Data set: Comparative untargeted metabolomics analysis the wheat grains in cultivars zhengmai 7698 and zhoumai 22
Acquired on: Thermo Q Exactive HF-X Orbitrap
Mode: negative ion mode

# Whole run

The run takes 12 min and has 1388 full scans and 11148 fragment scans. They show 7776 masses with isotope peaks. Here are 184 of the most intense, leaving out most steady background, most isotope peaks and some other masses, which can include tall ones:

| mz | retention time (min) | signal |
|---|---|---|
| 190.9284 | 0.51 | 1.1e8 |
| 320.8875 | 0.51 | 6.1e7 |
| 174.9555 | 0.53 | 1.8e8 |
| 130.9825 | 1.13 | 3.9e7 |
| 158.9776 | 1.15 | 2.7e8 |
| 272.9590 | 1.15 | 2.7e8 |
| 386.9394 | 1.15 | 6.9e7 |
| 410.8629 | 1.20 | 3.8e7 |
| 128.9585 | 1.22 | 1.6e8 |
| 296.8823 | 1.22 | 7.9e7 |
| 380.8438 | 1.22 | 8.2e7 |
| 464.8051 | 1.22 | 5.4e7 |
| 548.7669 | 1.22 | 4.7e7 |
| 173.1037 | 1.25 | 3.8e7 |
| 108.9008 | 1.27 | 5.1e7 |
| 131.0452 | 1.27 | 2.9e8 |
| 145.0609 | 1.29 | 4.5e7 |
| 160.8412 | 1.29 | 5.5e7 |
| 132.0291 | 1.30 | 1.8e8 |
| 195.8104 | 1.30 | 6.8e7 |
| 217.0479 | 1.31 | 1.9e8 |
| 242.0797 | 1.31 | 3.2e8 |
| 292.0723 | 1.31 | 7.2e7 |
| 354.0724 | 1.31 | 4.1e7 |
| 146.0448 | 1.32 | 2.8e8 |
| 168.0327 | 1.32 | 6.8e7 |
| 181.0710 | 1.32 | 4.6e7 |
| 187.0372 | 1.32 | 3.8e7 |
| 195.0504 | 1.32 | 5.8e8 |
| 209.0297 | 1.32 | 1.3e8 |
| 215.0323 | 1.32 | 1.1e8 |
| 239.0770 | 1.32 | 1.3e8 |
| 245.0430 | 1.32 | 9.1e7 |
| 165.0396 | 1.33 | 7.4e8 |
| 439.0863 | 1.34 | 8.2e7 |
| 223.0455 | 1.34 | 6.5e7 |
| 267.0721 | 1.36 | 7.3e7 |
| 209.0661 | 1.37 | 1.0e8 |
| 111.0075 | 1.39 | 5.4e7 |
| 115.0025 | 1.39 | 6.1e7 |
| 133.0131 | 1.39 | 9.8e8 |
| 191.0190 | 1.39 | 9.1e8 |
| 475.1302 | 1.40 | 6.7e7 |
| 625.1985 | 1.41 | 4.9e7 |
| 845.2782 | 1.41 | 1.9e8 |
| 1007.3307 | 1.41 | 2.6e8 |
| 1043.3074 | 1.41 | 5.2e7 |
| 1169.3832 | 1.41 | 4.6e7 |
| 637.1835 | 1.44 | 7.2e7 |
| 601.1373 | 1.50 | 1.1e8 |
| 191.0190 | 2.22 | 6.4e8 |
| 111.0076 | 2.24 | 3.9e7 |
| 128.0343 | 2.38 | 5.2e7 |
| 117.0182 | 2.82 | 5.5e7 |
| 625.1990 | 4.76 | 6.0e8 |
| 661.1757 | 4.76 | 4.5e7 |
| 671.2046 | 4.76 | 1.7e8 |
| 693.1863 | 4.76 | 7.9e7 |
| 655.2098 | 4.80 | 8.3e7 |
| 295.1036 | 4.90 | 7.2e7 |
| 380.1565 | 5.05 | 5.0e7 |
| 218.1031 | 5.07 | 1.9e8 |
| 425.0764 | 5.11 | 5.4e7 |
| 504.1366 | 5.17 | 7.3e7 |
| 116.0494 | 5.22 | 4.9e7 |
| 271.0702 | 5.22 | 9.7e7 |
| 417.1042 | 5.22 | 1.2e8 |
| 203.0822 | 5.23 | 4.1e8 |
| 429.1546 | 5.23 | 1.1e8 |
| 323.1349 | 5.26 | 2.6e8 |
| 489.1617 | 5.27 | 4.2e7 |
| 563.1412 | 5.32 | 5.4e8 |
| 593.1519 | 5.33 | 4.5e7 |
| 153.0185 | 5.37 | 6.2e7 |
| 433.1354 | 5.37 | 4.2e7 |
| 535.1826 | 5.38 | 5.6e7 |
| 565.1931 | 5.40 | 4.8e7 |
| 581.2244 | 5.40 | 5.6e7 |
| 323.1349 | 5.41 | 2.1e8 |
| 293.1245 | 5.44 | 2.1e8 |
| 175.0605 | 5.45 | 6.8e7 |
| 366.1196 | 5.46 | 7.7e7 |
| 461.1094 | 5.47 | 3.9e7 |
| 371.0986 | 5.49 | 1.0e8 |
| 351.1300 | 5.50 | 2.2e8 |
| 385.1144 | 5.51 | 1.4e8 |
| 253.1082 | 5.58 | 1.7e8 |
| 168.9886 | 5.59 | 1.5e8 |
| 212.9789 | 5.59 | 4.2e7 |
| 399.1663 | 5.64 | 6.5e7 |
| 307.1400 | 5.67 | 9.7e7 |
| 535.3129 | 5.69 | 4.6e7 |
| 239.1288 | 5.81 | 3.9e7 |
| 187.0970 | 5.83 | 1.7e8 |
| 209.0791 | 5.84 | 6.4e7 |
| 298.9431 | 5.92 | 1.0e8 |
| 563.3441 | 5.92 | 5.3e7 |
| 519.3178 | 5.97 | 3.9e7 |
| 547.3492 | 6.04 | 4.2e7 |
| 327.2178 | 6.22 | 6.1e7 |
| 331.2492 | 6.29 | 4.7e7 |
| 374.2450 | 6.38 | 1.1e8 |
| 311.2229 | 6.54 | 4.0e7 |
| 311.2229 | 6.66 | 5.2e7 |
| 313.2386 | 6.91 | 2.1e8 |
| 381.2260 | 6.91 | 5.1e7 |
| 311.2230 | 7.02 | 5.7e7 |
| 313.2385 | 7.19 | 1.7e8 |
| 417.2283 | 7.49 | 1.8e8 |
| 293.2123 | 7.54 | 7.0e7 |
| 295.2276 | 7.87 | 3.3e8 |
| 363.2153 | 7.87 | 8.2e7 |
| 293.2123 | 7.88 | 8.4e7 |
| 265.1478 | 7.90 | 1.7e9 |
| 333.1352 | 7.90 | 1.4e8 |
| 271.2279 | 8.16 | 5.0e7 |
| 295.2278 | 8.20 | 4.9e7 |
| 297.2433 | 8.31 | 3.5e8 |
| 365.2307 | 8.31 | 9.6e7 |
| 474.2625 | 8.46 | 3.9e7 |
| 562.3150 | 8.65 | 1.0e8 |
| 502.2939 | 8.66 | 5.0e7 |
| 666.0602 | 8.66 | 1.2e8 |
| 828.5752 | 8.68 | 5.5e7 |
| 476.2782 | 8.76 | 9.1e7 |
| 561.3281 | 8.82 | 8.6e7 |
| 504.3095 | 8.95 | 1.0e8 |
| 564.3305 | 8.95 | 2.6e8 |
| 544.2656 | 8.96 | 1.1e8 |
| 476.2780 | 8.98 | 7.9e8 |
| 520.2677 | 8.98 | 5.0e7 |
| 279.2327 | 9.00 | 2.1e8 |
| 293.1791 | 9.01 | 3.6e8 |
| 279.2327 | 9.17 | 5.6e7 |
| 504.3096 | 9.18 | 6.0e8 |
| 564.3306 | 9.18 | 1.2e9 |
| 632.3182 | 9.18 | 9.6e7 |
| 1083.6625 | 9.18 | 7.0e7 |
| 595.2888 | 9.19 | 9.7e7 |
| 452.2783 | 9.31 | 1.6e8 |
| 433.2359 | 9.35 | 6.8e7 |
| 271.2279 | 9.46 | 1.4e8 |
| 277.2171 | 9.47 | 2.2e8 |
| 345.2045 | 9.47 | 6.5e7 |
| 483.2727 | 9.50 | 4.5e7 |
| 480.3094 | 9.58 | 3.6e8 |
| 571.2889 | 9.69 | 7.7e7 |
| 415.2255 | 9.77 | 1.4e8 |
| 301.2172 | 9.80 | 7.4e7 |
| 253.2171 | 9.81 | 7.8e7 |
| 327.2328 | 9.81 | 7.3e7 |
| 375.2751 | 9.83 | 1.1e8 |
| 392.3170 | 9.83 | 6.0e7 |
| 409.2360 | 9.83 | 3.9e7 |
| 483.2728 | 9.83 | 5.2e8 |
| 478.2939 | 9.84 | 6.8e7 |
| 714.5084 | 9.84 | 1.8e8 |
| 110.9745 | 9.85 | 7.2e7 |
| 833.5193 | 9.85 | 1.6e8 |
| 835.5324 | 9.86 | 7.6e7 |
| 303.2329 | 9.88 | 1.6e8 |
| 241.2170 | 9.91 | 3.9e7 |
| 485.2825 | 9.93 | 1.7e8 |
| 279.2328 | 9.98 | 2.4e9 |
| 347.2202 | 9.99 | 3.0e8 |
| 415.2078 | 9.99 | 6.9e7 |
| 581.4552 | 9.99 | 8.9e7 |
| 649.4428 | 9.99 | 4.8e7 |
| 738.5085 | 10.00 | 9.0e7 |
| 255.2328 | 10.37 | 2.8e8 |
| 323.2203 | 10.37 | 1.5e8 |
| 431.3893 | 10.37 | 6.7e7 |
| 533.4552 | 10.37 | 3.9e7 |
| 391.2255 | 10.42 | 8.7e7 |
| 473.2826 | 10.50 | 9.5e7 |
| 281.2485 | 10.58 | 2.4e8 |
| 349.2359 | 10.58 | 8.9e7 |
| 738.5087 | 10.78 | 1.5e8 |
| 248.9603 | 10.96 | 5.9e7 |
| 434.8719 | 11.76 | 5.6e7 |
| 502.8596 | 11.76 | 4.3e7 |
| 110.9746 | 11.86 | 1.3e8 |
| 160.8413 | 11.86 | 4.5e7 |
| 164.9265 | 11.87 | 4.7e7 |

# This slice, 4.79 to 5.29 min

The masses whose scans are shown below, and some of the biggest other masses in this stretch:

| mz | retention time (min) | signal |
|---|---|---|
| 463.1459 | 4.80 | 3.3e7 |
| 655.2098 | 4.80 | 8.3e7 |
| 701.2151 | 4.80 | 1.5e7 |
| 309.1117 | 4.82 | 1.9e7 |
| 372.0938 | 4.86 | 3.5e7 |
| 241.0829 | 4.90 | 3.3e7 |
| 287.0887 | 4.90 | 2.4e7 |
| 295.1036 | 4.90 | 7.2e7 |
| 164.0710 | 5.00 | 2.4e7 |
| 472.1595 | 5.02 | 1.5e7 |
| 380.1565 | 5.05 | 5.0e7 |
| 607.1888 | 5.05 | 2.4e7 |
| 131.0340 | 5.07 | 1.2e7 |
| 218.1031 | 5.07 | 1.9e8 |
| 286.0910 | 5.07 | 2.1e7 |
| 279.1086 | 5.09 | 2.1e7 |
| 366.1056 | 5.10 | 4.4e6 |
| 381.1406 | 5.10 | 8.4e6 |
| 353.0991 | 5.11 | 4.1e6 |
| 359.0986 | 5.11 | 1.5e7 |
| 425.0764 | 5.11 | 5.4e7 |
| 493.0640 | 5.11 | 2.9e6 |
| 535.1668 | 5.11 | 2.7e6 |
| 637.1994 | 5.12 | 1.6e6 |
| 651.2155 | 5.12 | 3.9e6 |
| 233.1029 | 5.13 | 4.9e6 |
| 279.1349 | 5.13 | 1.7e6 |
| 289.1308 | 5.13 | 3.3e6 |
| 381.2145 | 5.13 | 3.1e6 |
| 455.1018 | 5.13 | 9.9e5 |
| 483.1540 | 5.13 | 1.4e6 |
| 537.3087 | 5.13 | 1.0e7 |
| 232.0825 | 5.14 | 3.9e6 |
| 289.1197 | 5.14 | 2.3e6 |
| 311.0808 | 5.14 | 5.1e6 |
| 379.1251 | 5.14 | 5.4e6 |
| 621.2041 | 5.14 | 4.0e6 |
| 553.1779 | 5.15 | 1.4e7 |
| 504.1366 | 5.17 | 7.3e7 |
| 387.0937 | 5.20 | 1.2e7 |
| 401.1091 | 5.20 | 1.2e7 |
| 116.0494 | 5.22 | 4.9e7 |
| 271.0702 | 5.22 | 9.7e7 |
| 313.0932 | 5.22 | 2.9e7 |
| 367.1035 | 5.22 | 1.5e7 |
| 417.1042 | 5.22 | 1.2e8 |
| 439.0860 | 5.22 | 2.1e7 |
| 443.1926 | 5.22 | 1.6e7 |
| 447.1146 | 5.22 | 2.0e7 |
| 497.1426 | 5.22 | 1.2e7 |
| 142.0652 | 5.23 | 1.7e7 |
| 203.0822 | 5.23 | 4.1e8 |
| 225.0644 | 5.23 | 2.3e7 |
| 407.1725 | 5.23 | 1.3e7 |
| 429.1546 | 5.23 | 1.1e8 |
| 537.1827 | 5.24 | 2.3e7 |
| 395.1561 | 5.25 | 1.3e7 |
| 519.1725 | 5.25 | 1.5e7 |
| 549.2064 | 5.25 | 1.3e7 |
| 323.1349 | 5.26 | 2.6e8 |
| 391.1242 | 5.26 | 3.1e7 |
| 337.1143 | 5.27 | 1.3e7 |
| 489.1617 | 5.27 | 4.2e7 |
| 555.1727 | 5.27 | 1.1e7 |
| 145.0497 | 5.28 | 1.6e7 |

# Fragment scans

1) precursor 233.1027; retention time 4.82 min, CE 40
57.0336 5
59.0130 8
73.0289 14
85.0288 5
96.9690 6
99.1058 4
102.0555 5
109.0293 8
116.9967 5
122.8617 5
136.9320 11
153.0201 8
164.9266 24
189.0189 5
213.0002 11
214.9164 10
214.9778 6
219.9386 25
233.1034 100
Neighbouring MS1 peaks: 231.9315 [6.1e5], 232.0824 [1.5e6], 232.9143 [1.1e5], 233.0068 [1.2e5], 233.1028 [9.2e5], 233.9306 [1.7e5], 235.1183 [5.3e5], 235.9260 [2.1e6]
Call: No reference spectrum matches. Formula: undetermined.

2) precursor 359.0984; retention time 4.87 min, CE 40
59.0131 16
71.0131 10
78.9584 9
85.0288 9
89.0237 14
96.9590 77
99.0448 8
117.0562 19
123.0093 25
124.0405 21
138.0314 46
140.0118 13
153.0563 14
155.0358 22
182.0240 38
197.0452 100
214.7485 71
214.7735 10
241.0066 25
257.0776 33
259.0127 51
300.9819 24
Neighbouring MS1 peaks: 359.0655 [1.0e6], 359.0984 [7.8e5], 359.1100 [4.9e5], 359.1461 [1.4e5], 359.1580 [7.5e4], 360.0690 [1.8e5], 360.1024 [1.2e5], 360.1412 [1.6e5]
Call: The ion is C15H19O10-. A better scan would help confirm this. The spectrum may be mixed.

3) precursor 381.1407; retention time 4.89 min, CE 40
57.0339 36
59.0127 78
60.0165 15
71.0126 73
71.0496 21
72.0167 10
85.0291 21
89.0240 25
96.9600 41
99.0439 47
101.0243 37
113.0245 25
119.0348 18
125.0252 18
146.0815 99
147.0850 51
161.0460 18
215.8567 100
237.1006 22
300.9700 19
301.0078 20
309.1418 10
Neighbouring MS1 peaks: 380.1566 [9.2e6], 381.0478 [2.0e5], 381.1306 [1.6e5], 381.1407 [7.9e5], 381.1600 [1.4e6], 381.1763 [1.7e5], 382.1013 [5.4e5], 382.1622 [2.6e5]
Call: The ion is C15H25O11-. The spectrum may be mixed.

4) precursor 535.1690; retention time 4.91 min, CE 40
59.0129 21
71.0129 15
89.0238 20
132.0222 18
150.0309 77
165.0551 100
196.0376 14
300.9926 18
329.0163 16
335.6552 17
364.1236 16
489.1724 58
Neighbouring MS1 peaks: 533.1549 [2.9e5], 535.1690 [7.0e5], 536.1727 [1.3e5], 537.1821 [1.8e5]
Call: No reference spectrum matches. Formula: undetermined.

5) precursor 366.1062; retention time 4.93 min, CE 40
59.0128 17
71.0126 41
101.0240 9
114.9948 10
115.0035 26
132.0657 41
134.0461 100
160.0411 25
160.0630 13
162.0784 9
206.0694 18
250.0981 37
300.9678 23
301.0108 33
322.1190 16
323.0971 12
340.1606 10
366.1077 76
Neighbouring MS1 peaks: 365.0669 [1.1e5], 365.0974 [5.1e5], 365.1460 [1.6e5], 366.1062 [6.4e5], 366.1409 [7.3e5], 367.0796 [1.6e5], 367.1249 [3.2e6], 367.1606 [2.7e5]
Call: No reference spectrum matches. Formula: undetermined. The spectrum may be mixed.

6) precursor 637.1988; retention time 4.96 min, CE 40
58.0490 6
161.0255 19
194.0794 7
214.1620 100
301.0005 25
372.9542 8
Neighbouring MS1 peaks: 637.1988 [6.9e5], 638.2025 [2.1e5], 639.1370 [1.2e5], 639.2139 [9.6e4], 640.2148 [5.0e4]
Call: Tentative composition C26H37O18-. Another ion of the same compound would help confirm this. Much of the strong signal is not assigned to this ion.

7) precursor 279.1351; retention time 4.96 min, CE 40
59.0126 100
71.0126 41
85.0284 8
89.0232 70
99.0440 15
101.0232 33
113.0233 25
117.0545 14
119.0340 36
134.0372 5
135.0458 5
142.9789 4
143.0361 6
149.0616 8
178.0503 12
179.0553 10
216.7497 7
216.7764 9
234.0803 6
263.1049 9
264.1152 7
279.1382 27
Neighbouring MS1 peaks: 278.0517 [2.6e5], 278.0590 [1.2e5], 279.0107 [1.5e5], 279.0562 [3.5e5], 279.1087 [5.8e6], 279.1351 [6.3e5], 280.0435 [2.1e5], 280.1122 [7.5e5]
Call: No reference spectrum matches. Formula: undetermined. The spectrum may be mixed.

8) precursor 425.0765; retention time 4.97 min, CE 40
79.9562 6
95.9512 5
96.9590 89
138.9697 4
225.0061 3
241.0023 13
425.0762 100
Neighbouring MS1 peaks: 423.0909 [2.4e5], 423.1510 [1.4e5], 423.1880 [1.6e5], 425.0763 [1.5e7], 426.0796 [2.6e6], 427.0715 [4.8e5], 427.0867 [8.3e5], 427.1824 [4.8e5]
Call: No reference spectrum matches. Candidate ion formulas, none certain: C16H17N4O8S-, score 0.10.

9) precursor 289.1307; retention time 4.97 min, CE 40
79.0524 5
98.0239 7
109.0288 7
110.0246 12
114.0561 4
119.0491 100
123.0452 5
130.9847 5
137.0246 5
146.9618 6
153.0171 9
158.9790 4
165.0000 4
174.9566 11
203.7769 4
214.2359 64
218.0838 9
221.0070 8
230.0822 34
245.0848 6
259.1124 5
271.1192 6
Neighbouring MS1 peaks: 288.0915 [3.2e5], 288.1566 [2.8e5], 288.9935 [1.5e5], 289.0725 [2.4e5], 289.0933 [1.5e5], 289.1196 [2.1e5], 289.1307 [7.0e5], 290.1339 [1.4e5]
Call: Tentative composition C14H17N4O3-. Estimated probability 0.66. The spectrum may be mixed.
Peaks: 271.1192 = C14H15N4O2-; 123.0452 = C7H7O2-; 119.0491 = C8H7O-; 110.0246 = C5H4NO2-; 109.0288 = C6H5O2-; 98.0239 = C4H4NO2-

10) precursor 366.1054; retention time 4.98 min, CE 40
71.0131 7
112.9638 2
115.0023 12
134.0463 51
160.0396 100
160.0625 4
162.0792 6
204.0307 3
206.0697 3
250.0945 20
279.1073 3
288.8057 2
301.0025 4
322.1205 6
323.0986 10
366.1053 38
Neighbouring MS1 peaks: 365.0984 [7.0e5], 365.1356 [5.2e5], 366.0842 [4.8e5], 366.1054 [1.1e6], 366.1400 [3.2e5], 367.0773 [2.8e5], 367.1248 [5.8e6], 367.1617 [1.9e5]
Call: Ion C14H16N5O7-, likely [M-H]- of C14H17N5O7; structure open. Estimated probability 0.95.
Possible structures for C14H17N5O7 [M-H]- (probability): O=C(O)CC(Nc1ncnc2c1ncn2C1CC(O)C(CO)O1)C(=O)O (in silico) (0.22); not listed (0.78)
Peaks: 366.1053 = C14H16N5O7- precursor; 323.0986 = C13H15N4O6-; 250.0945 = C12H14N2O4-•; 160.0396 = C9H6NO2-; 134.0463 = C5H4N5-; 115.0023 = C4H3O4-; 71.0131 = C3H3O2-

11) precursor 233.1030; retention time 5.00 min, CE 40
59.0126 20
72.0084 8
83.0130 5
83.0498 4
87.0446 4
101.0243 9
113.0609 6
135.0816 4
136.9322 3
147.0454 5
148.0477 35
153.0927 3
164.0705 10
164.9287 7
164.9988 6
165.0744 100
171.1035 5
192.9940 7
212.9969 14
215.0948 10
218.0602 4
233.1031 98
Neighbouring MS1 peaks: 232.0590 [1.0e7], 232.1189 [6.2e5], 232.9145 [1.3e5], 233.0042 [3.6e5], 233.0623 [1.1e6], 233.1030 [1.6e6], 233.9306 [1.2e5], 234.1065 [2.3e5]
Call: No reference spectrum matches. Formula: undetermined. The spectrum may be mixed.

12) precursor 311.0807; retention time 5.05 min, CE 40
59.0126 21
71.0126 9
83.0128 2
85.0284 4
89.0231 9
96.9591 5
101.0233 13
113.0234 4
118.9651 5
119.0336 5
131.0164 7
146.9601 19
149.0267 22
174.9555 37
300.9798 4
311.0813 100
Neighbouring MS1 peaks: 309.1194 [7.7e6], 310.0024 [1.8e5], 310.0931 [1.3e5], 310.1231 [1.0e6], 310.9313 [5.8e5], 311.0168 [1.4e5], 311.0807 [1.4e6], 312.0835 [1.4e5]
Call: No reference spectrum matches. Formula: undetermined. Losses from the precursor: C6H10O5 to 149.0267, C6H12O6 to 131.0164.

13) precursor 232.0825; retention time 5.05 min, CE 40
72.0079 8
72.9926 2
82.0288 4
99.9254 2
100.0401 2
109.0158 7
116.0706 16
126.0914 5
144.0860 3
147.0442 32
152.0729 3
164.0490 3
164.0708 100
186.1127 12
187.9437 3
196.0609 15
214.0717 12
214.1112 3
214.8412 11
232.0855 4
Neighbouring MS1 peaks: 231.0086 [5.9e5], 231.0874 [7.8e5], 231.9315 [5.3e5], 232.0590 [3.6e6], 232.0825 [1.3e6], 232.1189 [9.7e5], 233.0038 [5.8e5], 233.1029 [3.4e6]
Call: The ion is C9H14NO6-. The spectrum may be mixed.

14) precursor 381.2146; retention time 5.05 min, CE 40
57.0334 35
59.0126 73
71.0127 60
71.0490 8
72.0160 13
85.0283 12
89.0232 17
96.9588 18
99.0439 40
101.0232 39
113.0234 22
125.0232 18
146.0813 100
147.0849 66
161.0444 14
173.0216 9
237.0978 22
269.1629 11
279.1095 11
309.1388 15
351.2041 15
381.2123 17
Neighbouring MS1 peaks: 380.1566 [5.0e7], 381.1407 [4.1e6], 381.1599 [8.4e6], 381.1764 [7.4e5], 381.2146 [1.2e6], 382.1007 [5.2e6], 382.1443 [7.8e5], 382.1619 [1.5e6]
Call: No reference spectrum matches. Formula: undetermined. The spectrum may be mixed.

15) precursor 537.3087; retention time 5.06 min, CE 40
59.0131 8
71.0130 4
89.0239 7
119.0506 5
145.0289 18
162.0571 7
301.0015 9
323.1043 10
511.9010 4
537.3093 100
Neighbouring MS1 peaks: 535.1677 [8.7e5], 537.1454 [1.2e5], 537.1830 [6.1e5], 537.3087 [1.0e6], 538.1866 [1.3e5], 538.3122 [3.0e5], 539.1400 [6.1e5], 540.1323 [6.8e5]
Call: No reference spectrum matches. Formula: undetermined.

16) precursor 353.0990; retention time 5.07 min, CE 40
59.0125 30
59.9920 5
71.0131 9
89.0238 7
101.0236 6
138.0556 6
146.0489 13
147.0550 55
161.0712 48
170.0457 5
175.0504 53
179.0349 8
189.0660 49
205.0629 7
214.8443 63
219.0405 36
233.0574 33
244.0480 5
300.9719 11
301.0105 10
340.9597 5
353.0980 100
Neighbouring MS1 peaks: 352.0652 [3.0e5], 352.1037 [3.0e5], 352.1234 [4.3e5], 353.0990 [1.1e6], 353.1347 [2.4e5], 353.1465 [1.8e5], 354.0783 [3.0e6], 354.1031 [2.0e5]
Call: The ion is C15H17N2O8-. Estimated probability 0.95.
Peaks: 353.0980 = C15H17N2O8- precursor; 219.0405 = C10H7N2O4-; 189.0660 = C10H9N2O2-; 175.0504 = C9H7N2O2-; 170.0457 = C7H8NO4-; 161.0712 = C9H9N2O-; 147.0550 = C8H7N2O-; 138.0556 = C7H8NO2-; 101.0236 = C4H5O3-; 89.0238 = C3H5O3-; 71.0131 = C3H3O2-; 59.0125 = C2H3O2-

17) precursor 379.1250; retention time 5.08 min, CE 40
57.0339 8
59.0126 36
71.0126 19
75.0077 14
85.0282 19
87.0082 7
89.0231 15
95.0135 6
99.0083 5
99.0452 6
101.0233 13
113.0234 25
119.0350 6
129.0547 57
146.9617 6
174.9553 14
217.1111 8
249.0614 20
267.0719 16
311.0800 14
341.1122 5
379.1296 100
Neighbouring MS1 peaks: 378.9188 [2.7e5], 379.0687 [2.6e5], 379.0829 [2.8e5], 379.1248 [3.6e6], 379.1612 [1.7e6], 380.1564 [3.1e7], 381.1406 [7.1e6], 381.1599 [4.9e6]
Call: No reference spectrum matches. Formula: undetermined.

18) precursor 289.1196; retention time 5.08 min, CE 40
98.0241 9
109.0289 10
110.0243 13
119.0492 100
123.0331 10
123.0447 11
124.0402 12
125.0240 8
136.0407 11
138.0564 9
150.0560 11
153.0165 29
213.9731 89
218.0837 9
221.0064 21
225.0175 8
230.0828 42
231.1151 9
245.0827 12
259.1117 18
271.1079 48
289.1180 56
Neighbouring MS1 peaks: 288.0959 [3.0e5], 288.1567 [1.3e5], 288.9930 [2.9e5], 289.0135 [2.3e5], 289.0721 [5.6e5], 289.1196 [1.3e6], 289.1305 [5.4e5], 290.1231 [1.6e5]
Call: Tentative composition C15H17N2O4-. Another ion of the same compound would help confirm this. The spectrum may be mixed.

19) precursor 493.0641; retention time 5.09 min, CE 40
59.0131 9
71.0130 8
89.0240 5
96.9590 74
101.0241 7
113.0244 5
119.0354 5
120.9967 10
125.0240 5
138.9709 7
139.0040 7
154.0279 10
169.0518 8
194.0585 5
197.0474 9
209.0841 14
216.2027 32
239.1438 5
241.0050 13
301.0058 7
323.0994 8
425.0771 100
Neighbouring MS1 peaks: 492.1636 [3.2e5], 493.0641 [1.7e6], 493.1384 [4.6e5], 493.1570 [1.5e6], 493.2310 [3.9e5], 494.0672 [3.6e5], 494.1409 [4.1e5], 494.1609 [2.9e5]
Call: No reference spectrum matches. Formula: undetermined. The spectrum may be mixed.

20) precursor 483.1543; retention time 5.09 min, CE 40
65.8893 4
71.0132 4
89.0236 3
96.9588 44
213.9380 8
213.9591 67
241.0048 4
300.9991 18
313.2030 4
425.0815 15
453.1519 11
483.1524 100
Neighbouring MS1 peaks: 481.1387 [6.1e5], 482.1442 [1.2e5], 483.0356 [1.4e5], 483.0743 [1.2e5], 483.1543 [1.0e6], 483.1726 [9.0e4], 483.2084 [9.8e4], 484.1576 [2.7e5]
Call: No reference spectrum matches. Formula: undetermined.

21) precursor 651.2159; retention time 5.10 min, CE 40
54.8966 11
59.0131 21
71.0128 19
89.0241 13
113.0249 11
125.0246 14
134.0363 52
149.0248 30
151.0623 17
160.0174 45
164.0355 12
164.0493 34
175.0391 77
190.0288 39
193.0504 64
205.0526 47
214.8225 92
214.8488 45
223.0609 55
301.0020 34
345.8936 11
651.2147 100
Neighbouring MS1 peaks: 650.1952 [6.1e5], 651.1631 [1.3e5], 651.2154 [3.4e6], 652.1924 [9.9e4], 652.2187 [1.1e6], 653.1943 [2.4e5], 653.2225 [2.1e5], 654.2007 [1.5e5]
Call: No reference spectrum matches. Formula: undetermined.

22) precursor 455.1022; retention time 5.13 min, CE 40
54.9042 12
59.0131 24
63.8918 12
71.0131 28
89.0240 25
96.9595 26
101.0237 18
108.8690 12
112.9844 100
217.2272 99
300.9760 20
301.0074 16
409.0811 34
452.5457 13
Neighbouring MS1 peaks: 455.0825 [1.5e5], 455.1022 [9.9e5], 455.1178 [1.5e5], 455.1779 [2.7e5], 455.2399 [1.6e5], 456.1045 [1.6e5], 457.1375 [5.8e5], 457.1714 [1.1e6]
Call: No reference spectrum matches. Formula: undetermined.

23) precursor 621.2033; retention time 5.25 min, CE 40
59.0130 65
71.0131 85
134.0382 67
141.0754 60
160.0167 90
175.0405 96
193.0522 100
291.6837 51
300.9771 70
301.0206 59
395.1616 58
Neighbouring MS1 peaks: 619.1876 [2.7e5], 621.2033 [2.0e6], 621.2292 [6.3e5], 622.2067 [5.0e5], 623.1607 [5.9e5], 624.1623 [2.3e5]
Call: Ion C26H37O17-, likely [M-H]- of C26H38O17; structure open.

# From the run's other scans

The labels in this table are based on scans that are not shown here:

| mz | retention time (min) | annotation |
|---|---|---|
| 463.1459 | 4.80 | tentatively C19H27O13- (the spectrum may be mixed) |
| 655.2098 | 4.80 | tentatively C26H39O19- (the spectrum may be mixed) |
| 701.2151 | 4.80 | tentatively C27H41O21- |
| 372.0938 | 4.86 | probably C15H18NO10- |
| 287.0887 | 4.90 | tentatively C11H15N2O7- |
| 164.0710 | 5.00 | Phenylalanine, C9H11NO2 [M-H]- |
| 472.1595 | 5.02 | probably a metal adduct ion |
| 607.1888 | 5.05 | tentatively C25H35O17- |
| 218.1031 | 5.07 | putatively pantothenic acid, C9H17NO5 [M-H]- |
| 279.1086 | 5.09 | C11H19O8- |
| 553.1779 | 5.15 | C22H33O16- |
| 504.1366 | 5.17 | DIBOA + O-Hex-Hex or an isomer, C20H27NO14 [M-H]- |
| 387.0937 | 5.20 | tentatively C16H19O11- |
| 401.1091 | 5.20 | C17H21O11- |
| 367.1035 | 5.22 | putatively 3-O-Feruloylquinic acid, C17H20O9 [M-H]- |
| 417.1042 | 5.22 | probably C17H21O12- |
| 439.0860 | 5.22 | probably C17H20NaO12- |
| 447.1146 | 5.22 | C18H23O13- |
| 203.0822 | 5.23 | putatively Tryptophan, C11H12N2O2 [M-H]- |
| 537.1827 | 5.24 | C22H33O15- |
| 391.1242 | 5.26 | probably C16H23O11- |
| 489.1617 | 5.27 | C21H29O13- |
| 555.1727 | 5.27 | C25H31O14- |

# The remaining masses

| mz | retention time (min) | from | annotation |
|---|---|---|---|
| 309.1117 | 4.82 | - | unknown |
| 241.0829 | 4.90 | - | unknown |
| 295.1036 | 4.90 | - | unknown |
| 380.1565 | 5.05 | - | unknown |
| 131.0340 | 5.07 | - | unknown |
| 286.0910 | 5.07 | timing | probably [M-H+HCOONa]- of the molecule that gives 218.1031 (putatively pantothenic acid) |
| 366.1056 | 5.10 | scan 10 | probably C14H17N5O7 [M-H]- |
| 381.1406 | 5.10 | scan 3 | probably C15H25O11- (the spectrum may be mixed) |
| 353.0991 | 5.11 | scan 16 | C15H17N2O8- |
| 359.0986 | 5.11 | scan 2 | probably C15H19O10- (the spectrum may be mixed) |
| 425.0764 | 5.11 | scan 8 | unknown |
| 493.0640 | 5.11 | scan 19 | unknown |
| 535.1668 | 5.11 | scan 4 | unknown |
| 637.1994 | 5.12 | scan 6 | tentatively C26H37O18- (the spectrum may be mixed) |
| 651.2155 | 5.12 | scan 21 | unknown |
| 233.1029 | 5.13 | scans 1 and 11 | unknown |
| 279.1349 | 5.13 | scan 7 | unknown |
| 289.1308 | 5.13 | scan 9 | tentatively C14H17N4O3- (the spectrum may be mixed) |
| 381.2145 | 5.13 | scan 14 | unknown |
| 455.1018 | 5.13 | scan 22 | unknown |
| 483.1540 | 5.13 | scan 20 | unknown |
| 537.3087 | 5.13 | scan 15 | unknown |
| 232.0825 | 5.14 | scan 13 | probably C9H14NO6- (the spectrum may be mixed) |
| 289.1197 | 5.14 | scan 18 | tentatively C15H17N2O4- (the spectrum may be mixed) |
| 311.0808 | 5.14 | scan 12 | unknown |
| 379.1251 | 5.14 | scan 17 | unknown |
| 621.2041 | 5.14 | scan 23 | probably C26H38O17 [M-H]- |
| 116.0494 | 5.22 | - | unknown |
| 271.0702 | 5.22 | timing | probably [M-H+HCOONa]- of the molecule that gives 203.0822 (putatively Tryptophan) |
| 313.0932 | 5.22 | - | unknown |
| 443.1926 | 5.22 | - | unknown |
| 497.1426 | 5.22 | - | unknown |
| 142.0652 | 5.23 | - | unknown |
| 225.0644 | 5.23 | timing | probably [M+Na-2H]- of the molecule that gives 203.0822 (putatively Tryptophan) |
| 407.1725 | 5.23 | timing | probably [2M-H]- of the molecule that gives 203.0822 (putatively Tryptophan) |
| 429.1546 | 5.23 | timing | probably [2M+Na-2H]- of the molecule that gives 203.0822 (putatively Tryptophan) |
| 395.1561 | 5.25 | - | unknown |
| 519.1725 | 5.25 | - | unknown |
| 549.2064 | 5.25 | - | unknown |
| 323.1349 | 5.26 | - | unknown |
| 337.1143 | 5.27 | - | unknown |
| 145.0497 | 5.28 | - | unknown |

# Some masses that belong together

- At 5.07 min, 2 masses probably come from one molecule, putatively pantothenic acid (C9H17NO5): 218.1031 [M-H]- and 286.0910 [M-H+HCOONa]-.
- At 5.23 min, 5 masses probably come from one molecule, putatively Tryptophan (C11H12N2O2): 203.0822 [M-H]-, 225.0644 [M+Na-2H]-, 271.0702 [M-H+HCOONa]-, 407.1725 [2M-H]- and 429.1546 [2M+Na-2H]-.